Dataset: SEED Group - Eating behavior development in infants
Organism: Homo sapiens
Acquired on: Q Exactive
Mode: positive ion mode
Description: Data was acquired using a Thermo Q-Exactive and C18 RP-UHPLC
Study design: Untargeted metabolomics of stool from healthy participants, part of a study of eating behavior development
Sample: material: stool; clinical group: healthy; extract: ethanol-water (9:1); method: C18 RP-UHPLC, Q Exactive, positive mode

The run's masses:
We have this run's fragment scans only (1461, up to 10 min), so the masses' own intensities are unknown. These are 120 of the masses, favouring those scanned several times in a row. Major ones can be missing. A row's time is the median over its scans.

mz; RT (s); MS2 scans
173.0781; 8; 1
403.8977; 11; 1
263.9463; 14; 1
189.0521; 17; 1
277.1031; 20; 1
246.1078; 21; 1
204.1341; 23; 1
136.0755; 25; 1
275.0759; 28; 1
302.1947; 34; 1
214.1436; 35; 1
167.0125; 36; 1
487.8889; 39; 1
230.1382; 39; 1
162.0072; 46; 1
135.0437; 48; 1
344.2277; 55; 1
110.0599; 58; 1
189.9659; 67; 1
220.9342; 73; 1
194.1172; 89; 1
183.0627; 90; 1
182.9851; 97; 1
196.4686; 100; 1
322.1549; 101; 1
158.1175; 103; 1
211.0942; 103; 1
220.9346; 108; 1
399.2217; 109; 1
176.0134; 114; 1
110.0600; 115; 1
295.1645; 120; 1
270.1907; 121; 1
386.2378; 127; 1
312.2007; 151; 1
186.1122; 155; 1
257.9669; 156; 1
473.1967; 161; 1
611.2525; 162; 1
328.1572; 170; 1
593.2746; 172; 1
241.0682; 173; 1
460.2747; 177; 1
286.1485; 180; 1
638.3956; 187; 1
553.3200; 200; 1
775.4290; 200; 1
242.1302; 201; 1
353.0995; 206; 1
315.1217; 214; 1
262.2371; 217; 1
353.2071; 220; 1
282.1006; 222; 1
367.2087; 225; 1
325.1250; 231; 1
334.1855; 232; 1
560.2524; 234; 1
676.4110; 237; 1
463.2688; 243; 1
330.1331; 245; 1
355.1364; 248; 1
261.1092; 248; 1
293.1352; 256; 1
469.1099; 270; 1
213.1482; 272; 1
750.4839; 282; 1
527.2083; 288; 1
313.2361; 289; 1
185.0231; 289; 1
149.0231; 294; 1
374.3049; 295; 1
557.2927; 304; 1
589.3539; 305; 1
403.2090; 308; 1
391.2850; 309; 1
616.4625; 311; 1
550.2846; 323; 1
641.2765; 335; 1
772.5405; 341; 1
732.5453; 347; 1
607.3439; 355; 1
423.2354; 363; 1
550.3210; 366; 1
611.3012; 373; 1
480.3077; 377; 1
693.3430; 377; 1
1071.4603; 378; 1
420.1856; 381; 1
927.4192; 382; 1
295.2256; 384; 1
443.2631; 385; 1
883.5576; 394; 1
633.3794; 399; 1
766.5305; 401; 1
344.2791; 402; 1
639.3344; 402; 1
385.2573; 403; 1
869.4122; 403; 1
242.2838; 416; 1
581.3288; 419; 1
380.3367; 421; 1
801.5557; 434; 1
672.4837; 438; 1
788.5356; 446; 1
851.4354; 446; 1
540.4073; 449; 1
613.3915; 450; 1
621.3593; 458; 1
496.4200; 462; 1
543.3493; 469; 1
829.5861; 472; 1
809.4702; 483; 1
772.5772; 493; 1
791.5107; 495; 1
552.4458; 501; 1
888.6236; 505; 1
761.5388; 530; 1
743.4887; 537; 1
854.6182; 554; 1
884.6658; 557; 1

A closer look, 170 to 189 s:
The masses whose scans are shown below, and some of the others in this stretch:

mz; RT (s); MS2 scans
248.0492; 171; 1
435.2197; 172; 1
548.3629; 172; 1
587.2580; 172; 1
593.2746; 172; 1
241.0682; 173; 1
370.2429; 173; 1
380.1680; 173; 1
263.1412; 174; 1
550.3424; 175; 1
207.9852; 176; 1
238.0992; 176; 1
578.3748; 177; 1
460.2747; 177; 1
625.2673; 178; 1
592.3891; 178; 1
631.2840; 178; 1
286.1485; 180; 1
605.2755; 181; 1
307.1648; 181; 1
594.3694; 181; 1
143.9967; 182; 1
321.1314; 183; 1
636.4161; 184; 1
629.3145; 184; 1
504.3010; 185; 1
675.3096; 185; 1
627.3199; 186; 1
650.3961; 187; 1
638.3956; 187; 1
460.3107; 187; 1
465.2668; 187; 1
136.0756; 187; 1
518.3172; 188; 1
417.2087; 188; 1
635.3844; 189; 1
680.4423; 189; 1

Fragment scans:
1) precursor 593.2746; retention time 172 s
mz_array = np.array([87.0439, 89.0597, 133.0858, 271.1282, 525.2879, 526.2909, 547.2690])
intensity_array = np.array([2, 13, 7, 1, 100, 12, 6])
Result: Small ions: 89.0597 C4H9O2+. Candidate ion formulas, none certain: C29H46NaO9S+ 0.17.

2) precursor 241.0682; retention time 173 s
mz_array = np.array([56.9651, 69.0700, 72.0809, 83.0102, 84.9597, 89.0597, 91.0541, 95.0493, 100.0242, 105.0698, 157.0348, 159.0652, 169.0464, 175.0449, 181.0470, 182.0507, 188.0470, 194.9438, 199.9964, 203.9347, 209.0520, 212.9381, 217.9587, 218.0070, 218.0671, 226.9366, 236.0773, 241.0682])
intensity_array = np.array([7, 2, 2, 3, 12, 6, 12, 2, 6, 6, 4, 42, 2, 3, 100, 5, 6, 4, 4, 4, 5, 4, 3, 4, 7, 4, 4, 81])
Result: [M+Na]+ of C9H14O6; best candidate, uncertain: triacetin, CC(=O)OCC(COC(C)=O)OC(C)=O.
Candidates for C9H14O6 [M+Na]+, with the chance of each:
  triacetin, CC(=O)OCC(COC(C)=O)OC(C)=O (0.57)
  none of these (0.43)
Assigned peaks:
  m/z 241.0682 C9H14NaO6+ (precursor)
  m/z 181.0470 C7H10NaO4+
  m/z 159.0652 C7H11O4+
  m/z 105.0698 C8H9+
  m/z 91.0541 C7H7+
  m/z 89.0597 C4H9O2+

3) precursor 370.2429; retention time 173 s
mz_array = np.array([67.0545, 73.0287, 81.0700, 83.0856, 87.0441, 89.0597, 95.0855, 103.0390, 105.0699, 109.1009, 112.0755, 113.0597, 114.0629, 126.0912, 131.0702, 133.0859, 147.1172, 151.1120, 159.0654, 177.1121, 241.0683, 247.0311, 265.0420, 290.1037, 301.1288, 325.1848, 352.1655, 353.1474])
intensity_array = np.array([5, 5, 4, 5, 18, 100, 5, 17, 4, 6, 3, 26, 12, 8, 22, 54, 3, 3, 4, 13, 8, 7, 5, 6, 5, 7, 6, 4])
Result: Tentative composition C16H36NO8+.
Assigned peaks:
  m/z 325.1848 C14H29O8+
  m/z 177.1121 C8H17O4+
  m/z 159.0654 C7H11O4+
  m/z 131.0702 C6H11O3+
  m/z 126.0912 C7H12NO+
  m/z 113.0597 C6H9O2+
  m/z 109.1009 C8H13+
  m/z 103.0390 C4H7O3+
  m/z 95.0855 C7H11+
  m/z 89.0597 C4H9O2+
  m/z 87.0441 C4H7O2+
  m/z 83.0856 C6H11+
  m/z 81.0700 C6H9+
  m/z 73.0287 C3H5O2+
  m/z 67.0545 C5H7+

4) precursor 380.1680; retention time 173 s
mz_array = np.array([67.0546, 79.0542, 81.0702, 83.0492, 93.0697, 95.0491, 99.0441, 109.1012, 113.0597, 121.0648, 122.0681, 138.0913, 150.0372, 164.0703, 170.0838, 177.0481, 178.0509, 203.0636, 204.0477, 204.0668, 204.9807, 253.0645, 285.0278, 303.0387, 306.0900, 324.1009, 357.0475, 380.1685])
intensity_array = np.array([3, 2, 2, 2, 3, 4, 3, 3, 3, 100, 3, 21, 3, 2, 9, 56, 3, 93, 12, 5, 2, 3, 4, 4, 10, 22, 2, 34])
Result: Tentative composition C19H26NO7+. This scan alone may not settle the call. Much of the strong signal is not assigned to this ion.

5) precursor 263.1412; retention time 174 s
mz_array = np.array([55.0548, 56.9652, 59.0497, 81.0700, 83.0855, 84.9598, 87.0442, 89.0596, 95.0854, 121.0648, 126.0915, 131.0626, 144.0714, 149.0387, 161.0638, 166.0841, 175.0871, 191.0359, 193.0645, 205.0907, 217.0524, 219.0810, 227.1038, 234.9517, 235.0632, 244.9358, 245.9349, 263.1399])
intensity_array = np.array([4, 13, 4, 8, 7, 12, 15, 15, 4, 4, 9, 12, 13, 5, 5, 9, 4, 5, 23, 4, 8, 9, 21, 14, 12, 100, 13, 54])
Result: Small ions: 126.0915 C7H12NO+, 89.0596 C4H9O2+, 87.0442 C4H7O2+, 83.0855 C6H11+, 81.0700 C6H9+.

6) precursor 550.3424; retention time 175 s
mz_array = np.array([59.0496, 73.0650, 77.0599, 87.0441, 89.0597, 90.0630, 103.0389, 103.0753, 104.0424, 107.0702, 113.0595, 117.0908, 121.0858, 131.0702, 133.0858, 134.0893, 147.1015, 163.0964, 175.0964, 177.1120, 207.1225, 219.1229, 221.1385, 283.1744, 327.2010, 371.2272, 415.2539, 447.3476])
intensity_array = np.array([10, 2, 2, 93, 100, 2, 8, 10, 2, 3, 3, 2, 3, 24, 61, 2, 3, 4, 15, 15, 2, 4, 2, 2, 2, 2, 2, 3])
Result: Likely formula C23H48O13 ([M+NH4]+, ion C23H52NO13+).
Assigned peaks:
  m/z 177.1120 C8H17O4+
  m/z 175.0964 C8H15O4+
  m/z 163.0964 C7H15O4+
  m/z 131.0702 C6H11O3+
  m/z 103.0753 C5H11O2+
  m/z 103.0389 C4H7O3+
  m/z 89.0597 C4H9O2+
  m/z 87.0441 C4H7O2+
  m/z 59.0496 C3H7O+

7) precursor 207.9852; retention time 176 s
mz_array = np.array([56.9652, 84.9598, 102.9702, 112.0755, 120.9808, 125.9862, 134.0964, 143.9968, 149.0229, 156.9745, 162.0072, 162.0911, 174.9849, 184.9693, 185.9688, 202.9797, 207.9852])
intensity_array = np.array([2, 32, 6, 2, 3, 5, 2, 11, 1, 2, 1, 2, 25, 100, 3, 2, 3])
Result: Reads as inorganic or metal-containing ion.

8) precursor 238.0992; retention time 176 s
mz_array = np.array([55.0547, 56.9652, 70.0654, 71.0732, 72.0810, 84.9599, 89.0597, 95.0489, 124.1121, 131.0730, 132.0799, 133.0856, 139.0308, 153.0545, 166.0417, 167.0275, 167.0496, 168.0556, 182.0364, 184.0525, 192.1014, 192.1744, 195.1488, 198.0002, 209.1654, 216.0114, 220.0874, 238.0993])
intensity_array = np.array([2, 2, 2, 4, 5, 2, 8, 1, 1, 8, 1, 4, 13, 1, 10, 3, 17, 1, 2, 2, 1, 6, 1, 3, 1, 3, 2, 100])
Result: [M+H-H2O]+ of C13H18ClNO2; best candidate, uncertain: Radafaxine, CC1NC(C)(C)COC1(O)c1cccc(Cl)c1. Likely class: Oxazinanes.
Candidates for C13H18ClNO2 [M+H-H2O]+, with the chance of each:
  Radafaxine, CC1NC(C)(C)COC1(O)c1cccc(Cl)c1 (0.64)
  hydroxybupropion, CC(NC(C)(C)CO)C(=O)c1cccc(Cl)c1 (0.23)
  none of these (0.13)
Assigned peaks:
  m/z 238.0993 C13H17ClNO+ (precursor)
  m/z 184.0525 C9H11ClNO+
  m/z 182.0364 C9H9ClNO+
  m/z 167.0496 C9H10ClN+•
  m/z 166.0417 C9H9ClN+
  m/z 139.0308 C8H8Cl+
  m/z 132.0799 C9H10N+
  m/z 131.0730 C9H9N+•
  m/z 124.1121 C8H14N+
  m/z 95.0489 C6H7O+
  m/z 72.0810 C4H10N+
  m/z 70.0654 C4H8N+
  m/z 55.0547 C4H7+

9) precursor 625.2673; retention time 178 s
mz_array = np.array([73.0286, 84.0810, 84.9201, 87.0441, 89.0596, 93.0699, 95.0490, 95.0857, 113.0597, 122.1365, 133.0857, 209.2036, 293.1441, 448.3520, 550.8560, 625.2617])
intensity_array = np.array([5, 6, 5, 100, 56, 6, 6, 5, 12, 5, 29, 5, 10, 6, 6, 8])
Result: Candidate ion formulas, none certain: C33H42N2O8P+ 0.62. If right, neutral C33H41N2O8P, [M+H]+. If C33H42N2O8P+: assigned product ions: 113.0597 C6H9O2+, 95.0857 C7H11+, 95.0490 C6H7O+, 93.0699 C7H9+, 87.0441 C4H7O2+, 84.0810 C5H10N+, 73.0286 C3H5O2+.

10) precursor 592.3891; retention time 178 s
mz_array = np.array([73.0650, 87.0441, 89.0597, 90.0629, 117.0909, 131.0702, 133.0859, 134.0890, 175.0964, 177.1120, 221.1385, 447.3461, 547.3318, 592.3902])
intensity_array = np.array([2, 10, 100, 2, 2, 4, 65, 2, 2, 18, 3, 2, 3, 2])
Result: Likely formula C26H54O13 ([M+NH4]+, ion C26H58NO13+). Likely class: Organooxygen compounds.
Candidates for C26H54O13 [M+NH4]+, with the chance of each:
  CCOCCOCCOCCOCCOCCOCCOCCOCCOCCOCCOCCOCCO (0.43)
  OCCOCCOCCOCCOCCOCCCCOCCOCCOCCOCCOCCOCCO (0.05)
  none of these (0.52)
Assigned peaks:
  m/z 592.3902 C26H58NO13+ (precursor)
  m/z 177.1120 C8H17O4+
  m/z 89.0597 C4H9O2+
  m/z 87.0441 C4H7O2+

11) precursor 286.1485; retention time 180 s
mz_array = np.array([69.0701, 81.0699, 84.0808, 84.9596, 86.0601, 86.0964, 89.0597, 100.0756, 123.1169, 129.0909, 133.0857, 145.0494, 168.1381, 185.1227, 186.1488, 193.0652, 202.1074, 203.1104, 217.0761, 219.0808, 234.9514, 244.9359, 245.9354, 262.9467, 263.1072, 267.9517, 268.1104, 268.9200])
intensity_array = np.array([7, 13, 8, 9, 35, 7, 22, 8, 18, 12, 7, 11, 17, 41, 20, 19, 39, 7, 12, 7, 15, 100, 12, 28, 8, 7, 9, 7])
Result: Small ions: 168.1381 C10H18NO+, 129.0909 C7H13O2+, 123.1169 C9H15+, 100.0756 C5H10NO+, 89.0597 C4H9O2+, 86.0964 C5H12N+, 86.0601 C4H8NO+, 84.0808 C5H10N+, 81.0699 C6H9+, 69.0701 C5H9+.

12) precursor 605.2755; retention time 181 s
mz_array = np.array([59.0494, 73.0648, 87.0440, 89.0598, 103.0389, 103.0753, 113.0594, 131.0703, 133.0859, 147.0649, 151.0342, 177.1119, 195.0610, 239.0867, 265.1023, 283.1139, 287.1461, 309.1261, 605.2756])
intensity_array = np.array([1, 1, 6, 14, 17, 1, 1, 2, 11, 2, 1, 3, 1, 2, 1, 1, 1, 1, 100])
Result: Candidate ion formulas, none certain: C23H45N2O16+ 0.83. If C23H45N2O16+: assigned product ions: 283.1139 C9H19N2O8+, 239.0867 C7H15N2O7+, 195.0610 C5H11N2O6+, 177.1119 C8H17O4+, 151.0342 C3H7N2O5+, 147.0649 C6H11O4+, 131.0703 C6H11O3+, 113.0594 C6H9O2+, 103.0389 C4H7O3+, 89.0598 C4H9O2+, 87.0440 C4H7O2+.

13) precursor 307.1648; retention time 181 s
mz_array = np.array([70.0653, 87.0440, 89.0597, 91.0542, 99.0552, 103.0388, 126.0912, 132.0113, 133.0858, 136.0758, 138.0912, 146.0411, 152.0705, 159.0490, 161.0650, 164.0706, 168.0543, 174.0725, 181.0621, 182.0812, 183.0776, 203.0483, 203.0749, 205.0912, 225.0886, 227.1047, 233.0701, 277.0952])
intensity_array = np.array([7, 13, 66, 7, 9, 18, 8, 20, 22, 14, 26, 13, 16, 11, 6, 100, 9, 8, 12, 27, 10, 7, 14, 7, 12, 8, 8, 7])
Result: Ion formula C16H23N2O4+; adduct and structure open. This scan alone may not settle the call.
Assigned peaks:
  m/z 182.0812 C9H12NO3+
  m/z 164.0706 C9H10NO2+
  m/z 152.0705 C8H10NO2+
  m/z 138.0912 C8H12NO+
  m/z 136.0758 C8H10NO+
  m/z 126.0912 C7H12NO+
  m/z 103.0388 C4H7O3+
  m/z 99.0552 C4H7N2O+
  m/z 91.0542 C7H7+
  m/z 87.0440 C4H7O2+
  m/z 70.0653 C4H8N+

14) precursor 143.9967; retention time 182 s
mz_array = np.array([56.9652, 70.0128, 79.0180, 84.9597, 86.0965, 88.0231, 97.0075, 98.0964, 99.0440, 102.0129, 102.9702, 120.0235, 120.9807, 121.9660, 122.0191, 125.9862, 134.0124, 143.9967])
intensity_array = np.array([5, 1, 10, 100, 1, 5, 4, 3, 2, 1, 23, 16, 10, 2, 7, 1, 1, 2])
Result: Reads as inorganic or metal-containing ion. This scan alone may not settle the call.

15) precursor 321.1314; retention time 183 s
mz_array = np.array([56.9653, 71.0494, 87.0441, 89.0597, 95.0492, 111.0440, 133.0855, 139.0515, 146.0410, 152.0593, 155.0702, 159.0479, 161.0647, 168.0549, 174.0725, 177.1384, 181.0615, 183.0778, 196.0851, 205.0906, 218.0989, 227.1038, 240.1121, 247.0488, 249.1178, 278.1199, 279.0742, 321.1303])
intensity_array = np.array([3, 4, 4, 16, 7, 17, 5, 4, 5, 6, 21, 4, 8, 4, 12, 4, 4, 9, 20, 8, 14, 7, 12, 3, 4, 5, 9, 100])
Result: Small ions: 168.0549 C10H6N3+, 155.0702 C8H11O3+, 111.0440 C6H7O2+, 95.0492 C6H7O+, 89.0597 C4H9O2+, 87.0441 C4H7O2+, 71.0494 C4H7O+.

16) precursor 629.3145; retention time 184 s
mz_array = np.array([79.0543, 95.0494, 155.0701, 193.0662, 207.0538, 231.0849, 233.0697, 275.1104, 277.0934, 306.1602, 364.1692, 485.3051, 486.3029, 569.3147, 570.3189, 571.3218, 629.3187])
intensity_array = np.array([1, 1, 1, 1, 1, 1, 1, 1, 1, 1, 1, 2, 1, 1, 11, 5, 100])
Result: Small ions: 155.0701 C8H11O3+, 79.0543 C6H7+.

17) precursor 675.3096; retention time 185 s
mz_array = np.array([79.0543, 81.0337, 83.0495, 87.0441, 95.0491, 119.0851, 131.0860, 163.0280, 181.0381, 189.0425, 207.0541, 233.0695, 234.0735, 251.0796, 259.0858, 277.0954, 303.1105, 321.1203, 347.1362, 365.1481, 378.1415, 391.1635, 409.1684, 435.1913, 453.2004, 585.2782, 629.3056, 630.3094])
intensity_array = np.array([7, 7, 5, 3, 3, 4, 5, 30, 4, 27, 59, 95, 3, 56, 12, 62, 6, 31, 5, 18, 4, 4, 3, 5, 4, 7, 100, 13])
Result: Neutral losses: CH2O2 to 629.3056. Small ions: 83.0495 C5H7O+, 81.0337 C5H5O+, 79.0543 C6H7+.

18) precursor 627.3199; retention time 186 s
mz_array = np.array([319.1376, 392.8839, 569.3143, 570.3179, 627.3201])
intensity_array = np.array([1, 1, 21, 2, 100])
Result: Tentative composition C26H52NaO15+. This scan alone may not settle the call.

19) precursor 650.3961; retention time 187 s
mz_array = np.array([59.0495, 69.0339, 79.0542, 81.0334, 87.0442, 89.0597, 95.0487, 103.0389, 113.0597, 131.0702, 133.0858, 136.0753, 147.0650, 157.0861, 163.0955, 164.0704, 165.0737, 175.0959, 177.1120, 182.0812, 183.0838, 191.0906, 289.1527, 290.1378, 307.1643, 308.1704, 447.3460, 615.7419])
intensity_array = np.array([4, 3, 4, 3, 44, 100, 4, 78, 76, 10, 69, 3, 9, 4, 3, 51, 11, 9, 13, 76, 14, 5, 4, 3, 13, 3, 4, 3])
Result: Ion formula C28H60NO15+; adduct and structure open. This scan alone may not settle the call.
Assigned peaks:
  m/z 191.0906 C8H15O5+
  m/z 182.0812 C9H12NO3+
  m/z 177.1120 C8H17O4+
  m/z 175.0959 C8H15O4+
  m/z 164.0704 C9H10NO2+
  m/z 157.0861 C8H13O3+
  m/z 147.0650 C6H11O4+
  m/z 131.0702 C6H11O3+
  m/z 113.0597 C6H9O2+
  m/z 103.0389 C4H7O3+
  m/z 89.0597 C4H9O2+
  m/z 87.0442 C4H7O2+

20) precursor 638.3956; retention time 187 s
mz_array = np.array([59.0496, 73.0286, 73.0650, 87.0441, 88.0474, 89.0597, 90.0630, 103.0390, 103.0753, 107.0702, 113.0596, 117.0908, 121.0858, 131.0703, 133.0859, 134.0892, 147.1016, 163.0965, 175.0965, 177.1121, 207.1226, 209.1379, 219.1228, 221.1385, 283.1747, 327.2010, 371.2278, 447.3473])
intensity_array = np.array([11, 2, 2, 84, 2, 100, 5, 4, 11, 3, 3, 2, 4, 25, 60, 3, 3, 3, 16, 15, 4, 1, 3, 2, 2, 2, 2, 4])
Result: Likely formula C27H56O15 ([M+NH4]+, ion C27H60NO15+).
Assigned peaks:
  m/z 177.1121 C8H17O4+
  m/z 175.0965 C8H15O4+
  m/z 131.0703 C6H11O3+
  m/z 121.0858 C5H13O3+
  m/z 103.0753 C5H11O2+
  m/z 89.0597 C4H9O2+
  m/z 87.0441 C4H7O2+
  m/z 59.0496 C3H7O+

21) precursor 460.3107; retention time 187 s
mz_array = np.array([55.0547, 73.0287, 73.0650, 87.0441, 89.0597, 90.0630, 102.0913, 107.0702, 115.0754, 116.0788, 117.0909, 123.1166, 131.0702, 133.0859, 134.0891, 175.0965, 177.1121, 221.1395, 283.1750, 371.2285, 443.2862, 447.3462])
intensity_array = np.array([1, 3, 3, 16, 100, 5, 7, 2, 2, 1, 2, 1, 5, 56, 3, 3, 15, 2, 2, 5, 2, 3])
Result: Likely formula C20H42O10 ([M+NH4]+, ion C20H46NO10+). Likely class: Organooxygen compounds.
Candidates for C20H42O10 [M+NH4]+, with the chance of each:
  PEG-10EO, CCOCCOCCOCCOCCOCCOCCOCCOCCOCCO (0.49)
  none of these (0.51)
Assigned peaks:
  m/z 371.2285 C16H35O9+
  m/z 177.1121 C8H17O4+
  m/z 131.0702 C6H11O3+
  m/z 89.0597 C4H9O2+
  m/z 87.0441 C4H7O2+

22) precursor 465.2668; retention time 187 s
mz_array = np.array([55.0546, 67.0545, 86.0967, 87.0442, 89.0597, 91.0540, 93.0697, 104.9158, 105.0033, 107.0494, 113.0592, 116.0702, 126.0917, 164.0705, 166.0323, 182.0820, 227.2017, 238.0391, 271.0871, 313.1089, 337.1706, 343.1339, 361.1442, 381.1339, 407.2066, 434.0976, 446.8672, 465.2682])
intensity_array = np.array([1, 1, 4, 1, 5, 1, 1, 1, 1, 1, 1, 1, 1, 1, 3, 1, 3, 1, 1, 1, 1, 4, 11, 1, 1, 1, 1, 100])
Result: Appears at about the same time as scan 21, and together they fit one molecule, C20H42O10, as [M+NH4]+ there and [M+Na]+ here. Without that clue: Small ions: 126.0917 C7H12NO+, 116.0702 C5H10NO2+, 107.0494 C7H7O+, 93.0697 C7H9+, 91.0540 C7H7+, 89.0597 C4H9O2+, 87.0442 C4H7O2+, 86.0967 C5H12N+, 67.0545 C5H7+, 55.0546 C4H7+.

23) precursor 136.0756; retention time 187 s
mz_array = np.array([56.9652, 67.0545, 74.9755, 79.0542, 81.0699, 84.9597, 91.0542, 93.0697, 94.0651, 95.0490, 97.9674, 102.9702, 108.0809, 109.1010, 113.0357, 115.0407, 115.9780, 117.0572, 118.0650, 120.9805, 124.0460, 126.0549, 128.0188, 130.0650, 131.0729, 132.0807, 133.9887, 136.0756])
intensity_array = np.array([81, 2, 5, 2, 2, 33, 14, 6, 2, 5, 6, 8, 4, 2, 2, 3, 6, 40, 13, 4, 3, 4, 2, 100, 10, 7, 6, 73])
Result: Tentative composition C8H10NO+. Much of the strong signal is not assigned to this ion.

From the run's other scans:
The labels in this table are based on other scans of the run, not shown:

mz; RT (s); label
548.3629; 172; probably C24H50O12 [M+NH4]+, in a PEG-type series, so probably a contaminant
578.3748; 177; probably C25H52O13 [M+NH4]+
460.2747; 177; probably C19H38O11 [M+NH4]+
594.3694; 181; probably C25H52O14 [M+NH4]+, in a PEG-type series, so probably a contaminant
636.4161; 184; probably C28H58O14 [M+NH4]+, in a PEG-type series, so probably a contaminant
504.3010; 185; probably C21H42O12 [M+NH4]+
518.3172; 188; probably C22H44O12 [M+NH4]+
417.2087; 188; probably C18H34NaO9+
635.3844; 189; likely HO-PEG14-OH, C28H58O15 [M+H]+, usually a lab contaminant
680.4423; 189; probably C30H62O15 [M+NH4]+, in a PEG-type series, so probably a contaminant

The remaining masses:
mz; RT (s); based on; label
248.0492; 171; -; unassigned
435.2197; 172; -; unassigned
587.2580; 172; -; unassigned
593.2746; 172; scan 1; unassigned
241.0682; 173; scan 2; tentatively triacetin, C9H14O6 [M+Na]+
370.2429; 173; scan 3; tentatively C16H36NO8+
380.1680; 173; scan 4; tentatively C19H26NO7+ (the spectrum may be mixed)
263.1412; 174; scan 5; unassigned
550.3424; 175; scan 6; probably C23H48O13 [M+NH4]+, in a PEG-type series, so probably a contaminant
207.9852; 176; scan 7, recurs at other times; probably an inorganic or metal-containing ion (perhaps background, or a peak's tail)
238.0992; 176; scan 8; tentatively Radafaxine, C13H18ClNO2 [M+H-H2O]+
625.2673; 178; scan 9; unassigned
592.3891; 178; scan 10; probably C26H54O13 [M+NH4]+, in a PEG-type series, so probably a contaminant
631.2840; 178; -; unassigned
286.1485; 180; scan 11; unassigned
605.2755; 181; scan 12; unassigned
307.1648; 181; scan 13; probably C16H23N2O4+
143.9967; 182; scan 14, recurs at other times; probably an inorganic or metal-containing ion (perhaps background, or a peak's tail)
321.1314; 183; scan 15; unassigned
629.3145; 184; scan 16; unassigned
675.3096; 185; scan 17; unassigned
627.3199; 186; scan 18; tentatively C26H52NaO15+
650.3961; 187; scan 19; probably C28H60NO15+
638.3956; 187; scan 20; probably C27H56O15 [M+NH4]+, in a PEG-type series, so probably a contaminant
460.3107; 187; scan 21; probably C20H42O10 [M+NH4]+
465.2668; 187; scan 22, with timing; probably [M+Na]+ of the molecule that gives 460.3107 (C20H42O10)
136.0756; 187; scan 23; tentatively C8H10NO+ (the spectrum may be mixed)

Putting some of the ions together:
- At 187 s, 2 masses probably come from one molecule, C20H42O10: 460.3107 [M+NH4]+ and 465.2668 [M+Na]+.